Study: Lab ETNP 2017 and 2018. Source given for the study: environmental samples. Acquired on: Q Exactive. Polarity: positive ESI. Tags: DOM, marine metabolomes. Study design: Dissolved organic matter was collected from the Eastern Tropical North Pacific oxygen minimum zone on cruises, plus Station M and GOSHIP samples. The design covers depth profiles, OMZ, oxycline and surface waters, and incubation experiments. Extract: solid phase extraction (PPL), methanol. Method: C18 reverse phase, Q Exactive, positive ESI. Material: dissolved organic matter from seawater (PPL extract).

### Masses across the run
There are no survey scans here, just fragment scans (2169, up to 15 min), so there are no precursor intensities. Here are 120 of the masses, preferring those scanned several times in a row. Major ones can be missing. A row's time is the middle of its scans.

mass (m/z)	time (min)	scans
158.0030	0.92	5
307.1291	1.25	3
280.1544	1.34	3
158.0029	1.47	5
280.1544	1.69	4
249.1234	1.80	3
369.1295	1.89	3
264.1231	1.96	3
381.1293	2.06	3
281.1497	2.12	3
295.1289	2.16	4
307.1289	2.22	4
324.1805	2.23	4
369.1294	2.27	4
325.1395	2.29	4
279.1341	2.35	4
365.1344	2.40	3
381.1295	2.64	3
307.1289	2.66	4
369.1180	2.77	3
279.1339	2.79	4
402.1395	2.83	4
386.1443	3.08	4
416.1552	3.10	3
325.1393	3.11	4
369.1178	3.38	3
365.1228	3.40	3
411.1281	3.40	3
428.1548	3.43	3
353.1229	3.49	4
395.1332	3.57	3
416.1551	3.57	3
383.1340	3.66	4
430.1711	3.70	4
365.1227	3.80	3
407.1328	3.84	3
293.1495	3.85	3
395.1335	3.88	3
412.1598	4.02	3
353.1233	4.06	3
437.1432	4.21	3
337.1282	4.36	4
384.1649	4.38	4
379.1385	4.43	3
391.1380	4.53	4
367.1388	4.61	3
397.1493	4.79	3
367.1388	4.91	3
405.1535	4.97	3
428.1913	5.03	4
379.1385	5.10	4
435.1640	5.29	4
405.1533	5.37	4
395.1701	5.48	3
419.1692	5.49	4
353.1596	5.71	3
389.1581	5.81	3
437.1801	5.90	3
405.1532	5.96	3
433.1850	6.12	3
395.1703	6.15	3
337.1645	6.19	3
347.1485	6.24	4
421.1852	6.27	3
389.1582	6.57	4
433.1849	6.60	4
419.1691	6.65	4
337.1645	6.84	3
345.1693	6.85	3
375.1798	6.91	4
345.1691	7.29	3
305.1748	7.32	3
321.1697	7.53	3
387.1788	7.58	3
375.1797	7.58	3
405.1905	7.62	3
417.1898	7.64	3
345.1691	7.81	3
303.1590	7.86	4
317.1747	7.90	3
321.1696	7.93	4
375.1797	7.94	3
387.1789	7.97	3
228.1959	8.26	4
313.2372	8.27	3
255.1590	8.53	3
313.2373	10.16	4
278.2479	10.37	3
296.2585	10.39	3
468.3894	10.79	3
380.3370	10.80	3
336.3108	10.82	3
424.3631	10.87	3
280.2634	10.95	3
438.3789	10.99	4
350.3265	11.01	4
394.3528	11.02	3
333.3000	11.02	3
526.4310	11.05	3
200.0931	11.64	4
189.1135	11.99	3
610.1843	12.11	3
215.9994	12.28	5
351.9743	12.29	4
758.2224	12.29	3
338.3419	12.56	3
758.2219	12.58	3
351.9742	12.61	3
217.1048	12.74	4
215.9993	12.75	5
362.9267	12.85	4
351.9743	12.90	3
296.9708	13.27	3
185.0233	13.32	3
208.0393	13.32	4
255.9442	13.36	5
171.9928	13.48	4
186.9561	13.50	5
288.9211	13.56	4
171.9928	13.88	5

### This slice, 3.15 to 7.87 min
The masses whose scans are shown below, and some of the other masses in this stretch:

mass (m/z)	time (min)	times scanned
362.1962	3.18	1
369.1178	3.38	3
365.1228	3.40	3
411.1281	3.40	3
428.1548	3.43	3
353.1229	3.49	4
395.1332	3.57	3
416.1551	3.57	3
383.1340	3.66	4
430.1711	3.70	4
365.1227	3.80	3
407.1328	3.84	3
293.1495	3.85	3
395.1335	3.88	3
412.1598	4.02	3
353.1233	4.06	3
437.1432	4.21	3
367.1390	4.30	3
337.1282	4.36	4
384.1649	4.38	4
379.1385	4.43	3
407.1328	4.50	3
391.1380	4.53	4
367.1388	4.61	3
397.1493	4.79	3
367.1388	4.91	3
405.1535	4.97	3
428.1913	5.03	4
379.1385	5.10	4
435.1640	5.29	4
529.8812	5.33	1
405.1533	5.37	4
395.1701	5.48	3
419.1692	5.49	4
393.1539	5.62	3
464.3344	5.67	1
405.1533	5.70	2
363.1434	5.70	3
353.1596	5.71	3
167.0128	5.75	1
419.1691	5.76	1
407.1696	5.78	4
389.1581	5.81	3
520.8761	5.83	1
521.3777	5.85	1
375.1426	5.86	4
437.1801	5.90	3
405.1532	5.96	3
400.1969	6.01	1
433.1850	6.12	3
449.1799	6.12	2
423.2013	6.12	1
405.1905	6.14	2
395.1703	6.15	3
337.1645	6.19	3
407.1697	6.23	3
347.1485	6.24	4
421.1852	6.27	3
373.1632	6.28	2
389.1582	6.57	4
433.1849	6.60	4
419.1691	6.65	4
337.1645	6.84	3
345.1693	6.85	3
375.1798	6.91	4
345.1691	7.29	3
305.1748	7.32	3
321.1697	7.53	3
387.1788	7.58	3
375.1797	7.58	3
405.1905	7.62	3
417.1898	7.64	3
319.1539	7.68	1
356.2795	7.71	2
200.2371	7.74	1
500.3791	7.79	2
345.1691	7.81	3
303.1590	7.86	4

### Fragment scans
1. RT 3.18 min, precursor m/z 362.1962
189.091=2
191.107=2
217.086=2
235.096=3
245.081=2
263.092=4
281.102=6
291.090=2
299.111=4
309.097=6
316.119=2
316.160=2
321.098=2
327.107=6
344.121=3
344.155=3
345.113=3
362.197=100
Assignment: Tentative composition C20H28NO5+.

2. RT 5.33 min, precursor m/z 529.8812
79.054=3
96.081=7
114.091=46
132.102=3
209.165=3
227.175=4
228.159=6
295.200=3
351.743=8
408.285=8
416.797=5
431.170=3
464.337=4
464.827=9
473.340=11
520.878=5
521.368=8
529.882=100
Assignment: Low-mass fragments fit 132.102 C6H14NO2+, 114.091 C6H12NO+, 96.081 C6H10N+, 79.054 C6H7+.

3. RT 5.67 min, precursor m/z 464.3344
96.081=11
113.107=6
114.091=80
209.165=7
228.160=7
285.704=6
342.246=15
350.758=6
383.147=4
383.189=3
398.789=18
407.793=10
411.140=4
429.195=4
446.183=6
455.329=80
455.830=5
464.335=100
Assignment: Low-mass fragments fit 114.091 C6H12NO+, 113.107 C6H13N2+, 96.081 C6H10N+.

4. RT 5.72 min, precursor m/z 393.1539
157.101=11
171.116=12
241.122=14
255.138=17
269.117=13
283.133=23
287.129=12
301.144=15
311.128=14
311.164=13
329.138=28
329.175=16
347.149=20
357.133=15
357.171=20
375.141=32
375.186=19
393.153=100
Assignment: C20H25O8+; most likely C20H24O8 as [M+H]+. No structure assigned. (p = 0.88).
Peaks:
  m/z 393.153 precursor
  m/z 357.133 C20H21O6+ (loss of 2 H2O)
  m/z 347.149 C19H23O6+ (loss of CH2O2)
  m/z 329.138 C19H21O5+ (loss of CH2O2 + H2O)
  m/z 311.128 C19H19O4+
  m/z 301.144 C18H21O4+ (loss of C2H4O4)
  m/z 287.129 C17H19O4+ (loss of C3H6O4)
  m/z 283.133 C18H19O3+ (loss of C2H6O5)
  m/z 269.117 C17H17O3+ (loss of C3H8O5)
  m/z 255.138 C17H19O2+ (loss of C3H6O6)
  m/z 241.122 C16H17O2+ (loss of C4H8O6)
  m/z 171.116 C13H15+
  m/z 157.101 C12H13+

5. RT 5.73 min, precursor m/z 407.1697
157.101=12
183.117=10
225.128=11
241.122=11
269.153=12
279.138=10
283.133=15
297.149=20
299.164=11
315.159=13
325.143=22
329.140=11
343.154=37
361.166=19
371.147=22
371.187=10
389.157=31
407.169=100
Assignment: C21H27O8+; most likely C21H26O8 as [M+H]+. No structure assigned. (p = 0.84).
Peaks:
  m/z 407.169 precursor
  m/z 343.154 C20H23O5+ (loss of CH2O2 + H2O)
  m/z 325.143 C20H21O4+
  m/z 315.159 C19H23O4+ (loss of C2H4O4)
  m/z 299.164 C19H23O3+ (loss of C2H4O5)
  m/z 297.149 C19H21O3+ (loss of C2H6O5)
  m/z 283.133 C18H19O3+ (loss of C3H8O5)
  m/z 279.138 C19H19O2+
  m/z 269.153 C18H21O2+ (loss of C3H6O6)
  m/z 241.122 C16H17O2+ (loss of C5H10O6)
  m/z 225.128 C16H17O+ (loss of C5H10O7)
  m/z 183.117 C14H15+
  m/z 157.101 C12H13+

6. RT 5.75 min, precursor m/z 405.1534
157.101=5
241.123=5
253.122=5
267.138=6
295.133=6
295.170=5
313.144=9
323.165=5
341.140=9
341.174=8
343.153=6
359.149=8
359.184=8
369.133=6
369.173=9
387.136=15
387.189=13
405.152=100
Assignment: Ion formula C21H25O8+; adduct and structure open. May be an in-source fragment. (p = 0.95).
Peaks:
  m/z 405.152 precursor
  m/z 369.133 C21H21O6+ (loss of 2 H2O)
  m/z 359.149 C20H23O6+ (loss of CH2O2)
  m/z 341.140 C20H21O5+ (loss of CH2O2 + H2O)
  m/z 313.144 C19H21O4+ (loss of C2H4O4)
  m/z 295.133 C19H19O3+ (loss of C2H6O5)
  m/z 267.138 C18H19O2+ (loss of C3H6O6)
  m/z 253.122 C17H17O2+ (loss of C4H8O6)
  m/z 241.123 C16H17O2+ (loss of C5H8O6)
  m/z 157.101 C12H13+

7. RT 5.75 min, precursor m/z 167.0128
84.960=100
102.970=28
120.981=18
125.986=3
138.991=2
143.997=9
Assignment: Reads as inorganic or metal-containing ion. (p = 0.80)

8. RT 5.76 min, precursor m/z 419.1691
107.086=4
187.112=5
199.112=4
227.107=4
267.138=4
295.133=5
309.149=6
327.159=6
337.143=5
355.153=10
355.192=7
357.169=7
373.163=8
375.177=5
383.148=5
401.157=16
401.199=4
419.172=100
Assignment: Tentative composition C22H27O8+. This scan alone may not settle the call. (p = 0.87).
Peaks:
  m/z 419.172 precursor
  m/z 383.148 C22H23O6+ (loss of 2 H2O)
  m/z 355.153 C21H23O5+ (loss of CH2O2 + H2O)
  m/z 337.143 C21H21O4+
  m/z 327.159 C20H23O4+ (loss of C2H4O4)
  m/z 309.149 C20H21O3+ (loss of C2H6O5)
  m/z 295.133 C19H19O3+ (loss of C3H8O5)
  m/z 267.138 C18H19O2+ (loss of C4H8O6)
  m/z 227.107 C15H15O2+ (loss of C7H12O6)
  m/z 199.112 C14H15O+
  m/z 187.112 C13H15O+
  m/z 107.086 C8H11+

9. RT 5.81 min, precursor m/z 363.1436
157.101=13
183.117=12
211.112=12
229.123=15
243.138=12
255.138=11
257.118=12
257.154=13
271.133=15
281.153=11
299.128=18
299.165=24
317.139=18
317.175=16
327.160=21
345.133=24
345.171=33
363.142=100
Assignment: C19H23O7+; most likely C19H22O7 as [M+H]+. No structure assigned. (p = 0.90).
Peaks:
  m/z 363.142 precursor
  m/z 345.133 C19H21O6+ (loss of H2O)
  m/z 317.139 C18H21O5+ (loss of CH2O2)
  m/z 299.128 C18H19O4+ (loss of CH2O2 + H2O)
  m/z 271.133 C17H19O3+ (loss of C2H4O4)
  m/z 257.154 C17H21O2+ (loss of C2H2O5)
  m/z 257.118 C16H17O3+ (loss of C3H6O4)
  m/z 255.138 C17H19O2+ (loss of C2H4O5)
  m/z 243.138 C16H19O2+ (loss of C3H4O5)
  m/z 229.123 C15H17O2+ (loss of C4H6O5)
  m/z 211.112 C15H15O+ (loss of C4H8O6)
  m/z 183.117 C14H15+ (loss of C5H8O7)
  m/z 157.101 C12H13+

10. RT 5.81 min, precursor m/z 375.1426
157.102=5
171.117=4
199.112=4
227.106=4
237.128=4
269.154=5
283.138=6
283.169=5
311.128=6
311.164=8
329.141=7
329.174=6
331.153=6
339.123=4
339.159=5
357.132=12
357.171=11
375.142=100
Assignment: Ion formula C20H23O7+; adduct and structure open. May be an in-source fragment. (p = 0.93).
Peaks:
  m/z 375.142 precursor
  m/z 339.123 C20H19O5+ (loss of 2 H2O)
  m/z 331.153 C19H23O5+ (loss of CO2)
  m/z 311.128 C19H19O4+ (loss of CH2O2 + H2O)
  m/z 269.154 C18H21O2+ (loss of C2H2O5)
  m/z 237.128 C17H17O+ (loss of C3H6O6)
  m/z 227.106 C15H15O2+ (loss of C5H8O5)
  m/z 199.112 C14H15O+ (loss of C6H8O6)
  m/z 171.117 C13H15+
  m/z 157.102 C12H13+

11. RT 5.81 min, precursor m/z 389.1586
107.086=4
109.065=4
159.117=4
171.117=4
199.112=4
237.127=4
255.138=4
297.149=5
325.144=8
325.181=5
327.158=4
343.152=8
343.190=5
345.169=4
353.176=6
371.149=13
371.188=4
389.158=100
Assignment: Tentative composition C21H25O7+. This ion alone may not settle the call. (p = 0.73).
Peaks:
  m/z 389.158 precursor
  m/z 371.149 C21H23O6+ (loss of H2O)
  m/z 345.169 C20H25O5+ (loss of CO2)
  m/z 327.158 C20H23O4+ (loss of CH2O3)
  m/z 325.144 C20H21O4+ (loss of CH2O2 + H2O)
  m/z 297.149 C19H21O3+ (loss of C2H4O4)
  m/z 255.138 C17H19O2+ (loss of C4H6O5)
  m/z 237.127 C17H17O+ (loss of C4H8O6)
  m/z 199.112 C14H15O+ (loss of C7H10O6)
  m/z 171.117 C13H15+
  m/z 159.117 C12H15+
  m/z 109.065 C7H9O+
  m/z 107.086 C8H11+

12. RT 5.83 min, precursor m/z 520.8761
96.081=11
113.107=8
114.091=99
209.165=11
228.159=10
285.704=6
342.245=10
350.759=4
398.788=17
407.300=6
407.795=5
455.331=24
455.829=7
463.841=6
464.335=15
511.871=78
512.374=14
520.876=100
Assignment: Low-mass fragments fit 114.091 C6H12NO+, 113.107 C6H13N2+, 96.081 C6H10N+.

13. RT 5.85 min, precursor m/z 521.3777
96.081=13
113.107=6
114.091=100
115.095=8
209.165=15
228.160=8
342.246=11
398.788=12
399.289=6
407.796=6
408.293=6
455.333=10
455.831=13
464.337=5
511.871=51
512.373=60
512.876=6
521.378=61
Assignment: Low-mass fragments fit 114.091 C6H12NO+, 113.107 C6H13N2+, 96.081 C6H10N+.

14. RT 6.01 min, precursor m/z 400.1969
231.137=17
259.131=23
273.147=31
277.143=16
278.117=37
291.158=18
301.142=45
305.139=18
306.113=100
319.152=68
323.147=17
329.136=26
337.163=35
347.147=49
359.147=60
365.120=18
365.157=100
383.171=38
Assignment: Ion formula C19H30NO8+; adduct and structure open. This scan alone may not settle the call.

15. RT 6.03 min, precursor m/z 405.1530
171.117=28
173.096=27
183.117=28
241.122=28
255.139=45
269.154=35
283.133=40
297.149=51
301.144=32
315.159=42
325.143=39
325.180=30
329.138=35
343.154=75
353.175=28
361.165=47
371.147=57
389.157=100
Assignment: Likely calcium adduct ion: CaC15H29N2O8+. (p = 0.68)

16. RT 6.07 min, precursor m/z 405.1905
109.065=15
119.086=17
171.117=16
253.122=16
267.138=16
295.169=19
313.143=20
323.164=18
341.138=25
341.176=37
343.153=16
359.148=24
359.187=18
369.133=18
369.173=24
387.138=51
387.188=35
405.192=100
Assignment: C22H29O7+; most likely C22H28O7 as [M+H]+. No structure assigned. (p = 0.81).
Peaks:
  m/z 405.192 precursor
  m/z 341.176 C21H25O4+ (loss of CH2O2 + H2O)
  m/z 341.138 C20H21O5+
  m/z 323.164 C21H23O3+
  m/z 313.143 C19H21O4+ (loss of C3H8O3)
  m/z 295.169 C20H23O2+ (loss of C2H6O5)
  m/z 267.138 C18H19O2+ (loss of C4H10O5)
  m/z 253.122 C17H17O2+ (loss of C5H12O5)
  m/z 171.117 C13H15+
  m/z 119.086 C9H11+
  m/z 109.065 C7H9O+

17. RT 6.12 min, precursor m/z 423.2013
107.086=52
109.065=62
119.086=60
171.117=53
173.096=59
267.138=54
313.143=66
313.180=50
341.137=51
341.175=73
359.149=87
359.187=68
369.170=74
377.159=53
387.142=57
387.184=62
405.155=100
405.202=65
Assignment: Ion formula C22H31O8+; adduct and structure open. This ion alone may not settle the call. (p = 0.97).
Peaks:
  m/z 377.159 C20H25O7+ (loss of C2H6O)
  m/z 369.170 C22H25O5+ (loss of 3 H2O)
  m/z 359.149 C20H23O6+
  m/z 341.175 C21H25O4+
  m/z 341.137 C20H21O5+
  m/z 313.180 C20H25O3+ (loss of C2H6O5)
  m/z 313.143 C19H21O4+
  m/z 173.096 C12H13O+
  m/z 171.117 C13H15+
  m/z 119.086 C9H11+
  m/z 109.065 C7H9O+
  m/z 107.086 C8H11+

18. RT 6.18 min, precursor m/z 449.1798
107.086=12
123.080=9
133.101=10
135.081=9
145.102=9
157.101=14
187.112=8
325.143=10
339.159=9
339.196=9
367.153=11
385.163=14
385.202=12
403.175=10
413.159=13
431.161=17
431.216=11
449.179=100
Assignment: Tentative composition C23H29O9+. This scan alone may not settle the call. (p = 0.84).
Peaks:
  m/z 449.179 precursor
  m/z 413.159 C23H25O7+ (loss of 2 H2O)
  m/z 403.175 C22H27O7+ (loss of CH2O2)
  m/z 339.159 C21H23O4+ (loss of C2H6O5)
  m/z 325.143 C20H21O4+ (loss of C3H8O5)
  m/z 187.112 C13H15O+
  m/z 157.101 C12H13+
  m/z 145.102 C11H13+
  m/z 135.081 C9H11O+
  m/z 133.101 C10H13+
  m/z 123.080 C8H11O+
  m/z 107.086 C8H11+

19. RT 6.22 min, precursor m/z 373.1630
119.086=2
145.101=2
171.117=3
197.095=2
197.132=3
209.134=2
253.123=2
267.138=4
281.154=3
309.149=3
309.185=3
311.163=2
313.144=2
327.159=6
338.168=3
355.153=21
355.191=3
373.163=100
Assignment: Tentative composition C19H26NaO6+. This scan alone may not settle the call. (p = 0.82).
Peaks:
  m/z 373.163 precursor
  m/z 355.153 C19H24NaO5+ (loss of H2O)
  m/z 313.144 C19H21O4+
  m/z 281.154 C19H21O2+
  m/z 267.138 C18H19O2+
  m/z 253.123 C17H17O2+
  m/z 197.132 C15H17+ (loss of C4H9NaO6)
  m/z 197.095 C14H13O+
  m/z 171.117 C13H15+
  m/z 145.101 C11H13+
  m/z 119.086 C9H11+

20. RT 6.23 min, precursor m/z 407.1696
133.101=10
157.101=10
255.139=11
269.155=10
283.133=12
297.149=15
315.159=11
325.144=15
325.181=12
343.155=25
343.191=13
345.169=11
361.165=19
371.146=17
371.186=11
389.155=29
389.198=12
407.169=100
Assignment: C21H27O8+; most likely C21H26O8 as [M+H]+. No structure assigned. (p = 0.83).
Peaks:
  m/z 407.169 precursor
  m/z 361.165 C20H25O6+ (loss of CH2O2)
  m/z 345.169 C20H25O5+ (loss of CH2O3)
  m/z 343.155 C20H23O5+ (loss of CH2O2 + H2O)
  m/z 325.144 C20H21O4+
  m/z 315.159 C19H23O4+ (loss of C2H4O4)
  m/z 297.149 C19H21O3+ (loss of C2H6O5)
  m/z 283.133 C18H19O3+ (loss of C3H8O5)
  m/z 269.155 C18H21O2+ (loss of C3H6O6)
  m/z 255.139 C17H19O2+ (loss of C4H8O6)
  m/z 157.101 C12H13+
  m/z 133.101 C10H13+

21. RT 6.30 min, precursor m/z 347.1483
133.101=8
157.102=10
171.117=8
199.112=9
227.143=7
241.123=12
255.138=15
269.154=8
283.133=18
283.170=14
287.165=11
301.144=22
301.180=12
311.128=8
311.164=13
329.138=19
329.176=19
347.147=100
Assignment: C19H23O6+; most likely C19H22O6 as [M+H]+. No structure assigned. (p = 0.78).
Peaks:
  m/z 347.147 precursor
  m/z 329.138 C19H21O5+ (loss of H2O)
  m/z 311.128 C19H19O4+ (loss of 2 H2O)
  m/z 301.144 C18H21O4+ (loss of CH2O2)
  m/z 283.133 C18H19O3+ (loss of CH2O2 + H2O)
  m/z 269.154 C18H21O2+ (loss of CH2O4)
  m/z 255.138 C17H19O2+ (loss of C2H4O4)
  m/z 241.123 C16H17O2+ (loss of C3H6O4)
  m/z 227.143 C16H19O+ (loss of C3H4O5)
  m/z 199.112 C14H15O+ (loss of C5H8O5)
  m/z 171.117 C13H15+ (loss of C6H8O6)
  m/z 157.102 C12H13+ (loss of C7H10O6)
  m/z 133.101 C10H13+
Structure candidates for C19H22O6 [M+H]+, most likely first:
  Gibberellic acid, C=C1CC23CC1(O)CCC2C12C=CC(O)C(C)(C(=O)O1)C2C3C(=O)O 0.17
  Ponalactone A, CC(C)C1OC(=O)C=C2C1=CC1OC(=O)C3(C)C(O)C4OC4C2(C)C13 0.06
  something else 0.77

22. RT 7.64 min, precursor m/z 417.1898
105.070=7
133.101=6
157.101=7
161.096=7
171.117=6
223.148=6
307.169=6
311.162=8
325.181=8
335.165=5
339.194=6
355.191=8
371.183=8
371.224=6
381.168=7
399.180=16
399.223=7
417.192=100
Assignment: Ion formula C23H29O7+; adduct and structure open. This scan alone may not settle the call. (p = 0.90).
Peaks:
  m/z 417.192 precursor
  m/z 399.180 C23H27O6+ (loss of H2O)
  m/z 355.191 C22H27O4+ (loss of CH2O3)
  m/z 335.165 C22H23O3+
  m/z 325.181 C21H25O3+ (loss of C2H4O4)
  m/z 307.169 C21H23O2+ (loss of C2H6O5)
  m/z 223.148 C17H19+ (loss of C6H10O7)
  m/z 171.117 C13H15+
  m/z 161.096 C11H13O+
  m/z 157.101 C12H13+
  m/z 133.101 C10H13+
  m/z 105.070 C8H9+

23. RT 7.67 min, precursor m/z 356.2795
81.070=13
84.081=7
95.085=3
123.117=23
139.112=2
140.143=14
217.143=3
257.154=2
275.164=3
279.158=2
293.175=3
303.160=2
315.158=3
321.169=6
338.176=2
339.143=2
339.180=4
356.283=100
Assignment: Candidate ion formulas, none certain: C20H38NO4+, score 0.80. If C20H38NO4+: fragment formulas: 217.143 C11H21O4+, 140.143 C9H18N+, 139.112 C9H15O+, 123.117 C9H15+, 95.085 C7H11+, 84.081 C5H10N+, 81.070 C6H9+.

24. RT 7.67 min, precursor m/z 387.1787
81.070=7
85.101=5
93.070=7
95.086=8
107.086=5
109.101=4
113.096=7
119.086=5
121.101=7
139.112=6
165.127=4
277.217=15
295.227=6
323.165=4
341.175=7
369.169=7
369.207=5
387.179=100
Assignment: C20H28NaO6+; most likely C20H28O6 as [M+Na]+. No structure assigned. (p = 0.78).
Peaks:
  m/z 387.179 precursor
  m/z 165.127 C11H17O+
  m/z 139.112 C9H15O+
  m/z 121.101 C9H13+
  m/z 119.086 C9H11+
  m/z 113.096 C7H13O+
  m/z 109.101 C8H13+
  m/z 107.086 C8H11+
  m/z 95.086 C7H11+
  m/z 93.070 C7H9+
  m/z 85.101 C6H13+
  m/z 81.070 C6H9+

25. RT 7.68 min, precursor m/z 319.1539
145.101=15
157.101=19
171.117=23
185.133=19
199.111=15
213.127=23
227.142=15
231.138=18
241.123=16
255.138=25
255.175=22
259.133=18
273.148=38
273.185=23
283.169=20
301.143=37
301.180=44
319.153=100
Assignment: Ion formula C18H23O5+; adduct and structure open. (p = 1.00).
Peaks:
  m/z 319.153 precursor
  m/z 301.143 C18H21O4+ (loss of H2O)
  m/z 273.148 C17H21O3+ (loss of CH2O2)
  m/z 259.133 C16H19O3+ (loss of C2H4O2)
  m/z 255.138 C17H19O2+ (loss of CH2O2 + H2O)
  m/z 241.123 C16H17O2+ (loss of C2H6O3)
  m/z 231.138 C15H19O2+ (loss of C3H4O3)
  m/z 227.142 C16H19O+ (loss of C2H4O4)
  m/z 213.127 C15H17O+ (loss of C3H6O4)
  m/z 199.111 C14H15O+ (loss of C4H8O4)
  m/z 185.133 C14H17+ (loss of C4H6O5)
  m/z 171.117 C13H15+ (loss of C5H8O5)
  m/z 157.101 C12H13+ (loss of C6H10O5)
  m/z 145.101 C11H13+ (loss of C7H10O5)

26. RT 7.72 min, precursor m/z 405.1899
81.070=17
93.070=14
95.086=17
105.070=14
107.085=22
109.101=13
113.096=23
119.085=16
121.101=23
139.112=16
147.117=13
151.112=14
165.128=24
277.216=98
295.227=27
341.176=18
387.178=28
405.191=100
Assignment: C22H29O7+; most likely C22H28O7 as [M+H]+. No structure assigned. (p = 0.75).
Peaks:
  m/z 405.191 precursor
  m/z 165.128 C11H17O+
  m/z 151.112 C10H15O+
  m/z 147.117 C11H15+
  m/z 139.112 C9H15O+
  m/z 121.101 C9H13+
  m/z 119.085 C9H11+
  m/z 113.096 C7H13O+
  m/z 109.101 C8H13+
  m/z 107.085 C8H11+
  m/z 105.070 C8H9+
  m/z 95.086 C7H11+
  m/z 93.070 C7H9+
  m/z 81.070 C6H9+

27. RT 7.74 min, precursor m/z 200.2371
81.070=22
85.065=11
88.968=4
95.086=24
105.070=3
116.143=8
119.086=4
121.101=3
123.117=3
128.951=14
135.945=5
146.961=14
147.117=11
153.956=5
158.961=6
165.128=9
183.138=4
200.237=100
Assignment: Tentative composition C13H30N+.

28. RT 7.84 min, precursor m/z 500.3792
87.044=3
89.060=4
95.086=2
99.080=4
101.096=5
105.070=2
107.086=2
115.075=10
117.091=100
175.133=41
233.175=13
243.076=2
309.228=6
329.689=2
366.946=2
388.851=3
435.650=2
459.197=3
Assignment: Likely PPG (8), CC(O)COC(C)COC(C)COC(C)COC(C)COC(C)COC(C)COC(C)CO (C24H50O9, [M+NH4]+). (p = 0.75).
Peaks:
  m/z 309.228 C15H33O6+ (loss of C9H21NO3)
  m/z 233.175 C12H25O4+
  m/z 175.133 C9H19O3+
  m/z 117.091 C6H13O2+
  m/z 115.075 C6H11O2+
  m/z 101.096 C6H13O+
Structure candidates for C24H50O9 [M+NH4]+, most likely first:
  PPG (8), CC(O)COC(C)COC(C)COC(C)COC(C)COC(C)COC(C)COC(C)CO 0.75
  OCCCOCCCOCCCOCCCOCCCOCCCOCCCOCCCO 0.05
  CC(O)COC(C)COC(C)COC(C)COCC(C)OCC(C)OCC(C)OCC(C)O 0.04
  something else 0.16

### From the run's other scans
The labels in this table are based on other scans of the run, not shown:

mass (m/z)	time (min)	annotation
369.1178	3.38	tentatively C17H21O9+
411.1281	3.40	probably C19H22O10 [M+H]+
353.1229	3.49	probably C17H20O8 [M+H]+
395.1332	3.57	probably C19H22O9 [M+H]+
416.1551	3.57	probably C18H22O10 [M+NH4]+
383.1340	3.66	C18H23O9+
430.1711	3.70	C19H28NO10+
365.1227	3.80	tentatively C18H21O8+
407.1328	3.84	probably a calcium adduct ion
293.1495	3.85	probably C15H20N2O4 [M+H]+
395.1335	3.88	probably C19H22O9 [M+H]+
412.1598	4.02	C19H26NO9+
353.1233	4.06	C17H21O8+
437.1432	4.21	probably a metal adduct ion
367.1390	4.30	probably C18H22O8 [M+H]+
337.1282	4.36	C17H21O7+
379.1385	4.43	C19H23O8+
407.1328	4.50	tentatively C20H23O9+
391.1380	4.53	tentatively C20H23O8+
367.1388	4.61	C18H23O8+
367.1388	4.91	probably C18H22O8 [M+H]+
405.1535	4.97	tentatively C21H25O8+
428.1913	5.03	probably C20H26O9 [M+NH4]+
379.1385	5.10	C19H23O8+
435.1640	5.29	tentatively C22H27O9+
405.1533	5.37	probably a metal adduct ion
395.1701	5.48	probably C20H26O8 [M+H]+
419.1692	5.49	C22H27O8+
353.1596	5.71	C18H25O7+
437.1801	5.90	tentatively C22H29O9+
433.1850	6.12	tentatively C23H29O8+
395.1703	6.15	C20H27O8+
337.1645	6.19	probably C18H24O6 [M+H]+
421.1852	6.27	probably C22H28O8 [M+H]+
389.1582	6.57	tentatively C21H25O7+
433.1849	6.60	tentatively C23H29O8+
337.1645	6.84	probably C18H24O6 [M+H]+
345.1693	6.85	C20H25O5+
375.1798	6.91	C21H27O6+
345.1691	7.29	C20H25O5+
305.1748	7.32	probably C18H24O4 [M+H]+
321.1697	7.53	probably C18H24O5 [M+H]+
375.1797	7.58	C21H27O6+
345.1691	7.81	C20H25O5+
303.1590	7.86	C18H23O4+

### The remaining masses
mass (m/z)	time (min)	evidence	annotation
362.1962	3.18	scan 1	tentatively C20H28NO5+
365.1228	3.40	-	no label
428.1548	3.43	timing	probably [M+NH4]+ of the molecule that gives 411.1281 (C19H22O10)
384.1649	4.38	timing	probably [M+NH4]+ of the molecule that gives 367.1390 (C18H22O8)
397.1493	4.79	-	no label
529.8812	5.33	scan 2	no label
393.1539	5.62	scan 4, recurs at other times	probably C20H24O8 [M+H]+ (perhaps background, or a peak's tail)
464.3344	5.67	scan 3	no label
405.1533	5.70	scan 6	probably C21H25O8+
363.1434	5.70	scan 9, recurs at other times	probably C19H22O7 [M+H]+ (perhaps background, or a peak's tail)
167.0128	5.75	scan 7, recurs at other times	probably an inorganic or metal-containing ion (perhaps background, or a peak's tail)
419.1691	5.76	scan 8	tentatively C22H27O8+
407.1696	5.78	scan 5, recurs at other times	probably C21H26O8 [M+H]+ (perhaps background, or a peak's tail)
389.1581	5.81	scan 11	tentatively C21H25O7+
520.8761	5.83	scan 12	no label
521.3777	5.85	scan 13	no label
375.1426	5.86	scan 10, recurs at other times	probably C20H23O7+ (perhaps background, or a peak's tail)
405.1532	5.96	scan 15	probably a calcium adduct ion
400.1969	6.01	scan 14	probably C19H30NO8+
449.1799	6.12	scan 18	tentatively C23H29O9+
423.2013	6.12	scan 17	probably C22H31O8+
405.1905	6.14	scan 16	probably C22H28O7 [M+H]+
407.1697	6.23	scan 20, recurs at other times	probably C21H26O8 [M+H]+ (perhaps background, or a peak's tail)
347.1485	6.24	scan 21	probably C19H22O6 [M+H]+
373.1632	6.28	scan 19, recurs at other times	tentatively C19H26NaO6+ (perhaps background, or a peak's tail)
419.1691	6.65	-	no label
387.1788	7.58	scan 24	probably C20H28O6 [M+Na]+
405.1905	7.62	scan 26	probably C22H28O7 [M+H]+
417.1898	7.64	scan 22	probably C23H29O7+
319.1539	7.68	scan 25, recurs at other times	C18H23O5+ (perhaps background, or a peak's tail)
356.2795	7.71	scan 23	no label
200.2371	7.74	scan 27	tentatively C13H30N+
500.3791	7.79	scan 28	likely PPG (8), C24H50O9 [M+NH4]+, usually a lab contaminant

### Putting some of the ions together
- At 3.40 min, 2 masses probably come from one molecule, C19H22O10: 411.1281 [M+H]+ and 428.1548 [M+NH4]+.
- At 4.30 min, 2 masses probably come from one molecule, C18H22O8: 367.1390 [M+H]+ and 384.1649 [M+NH4]+.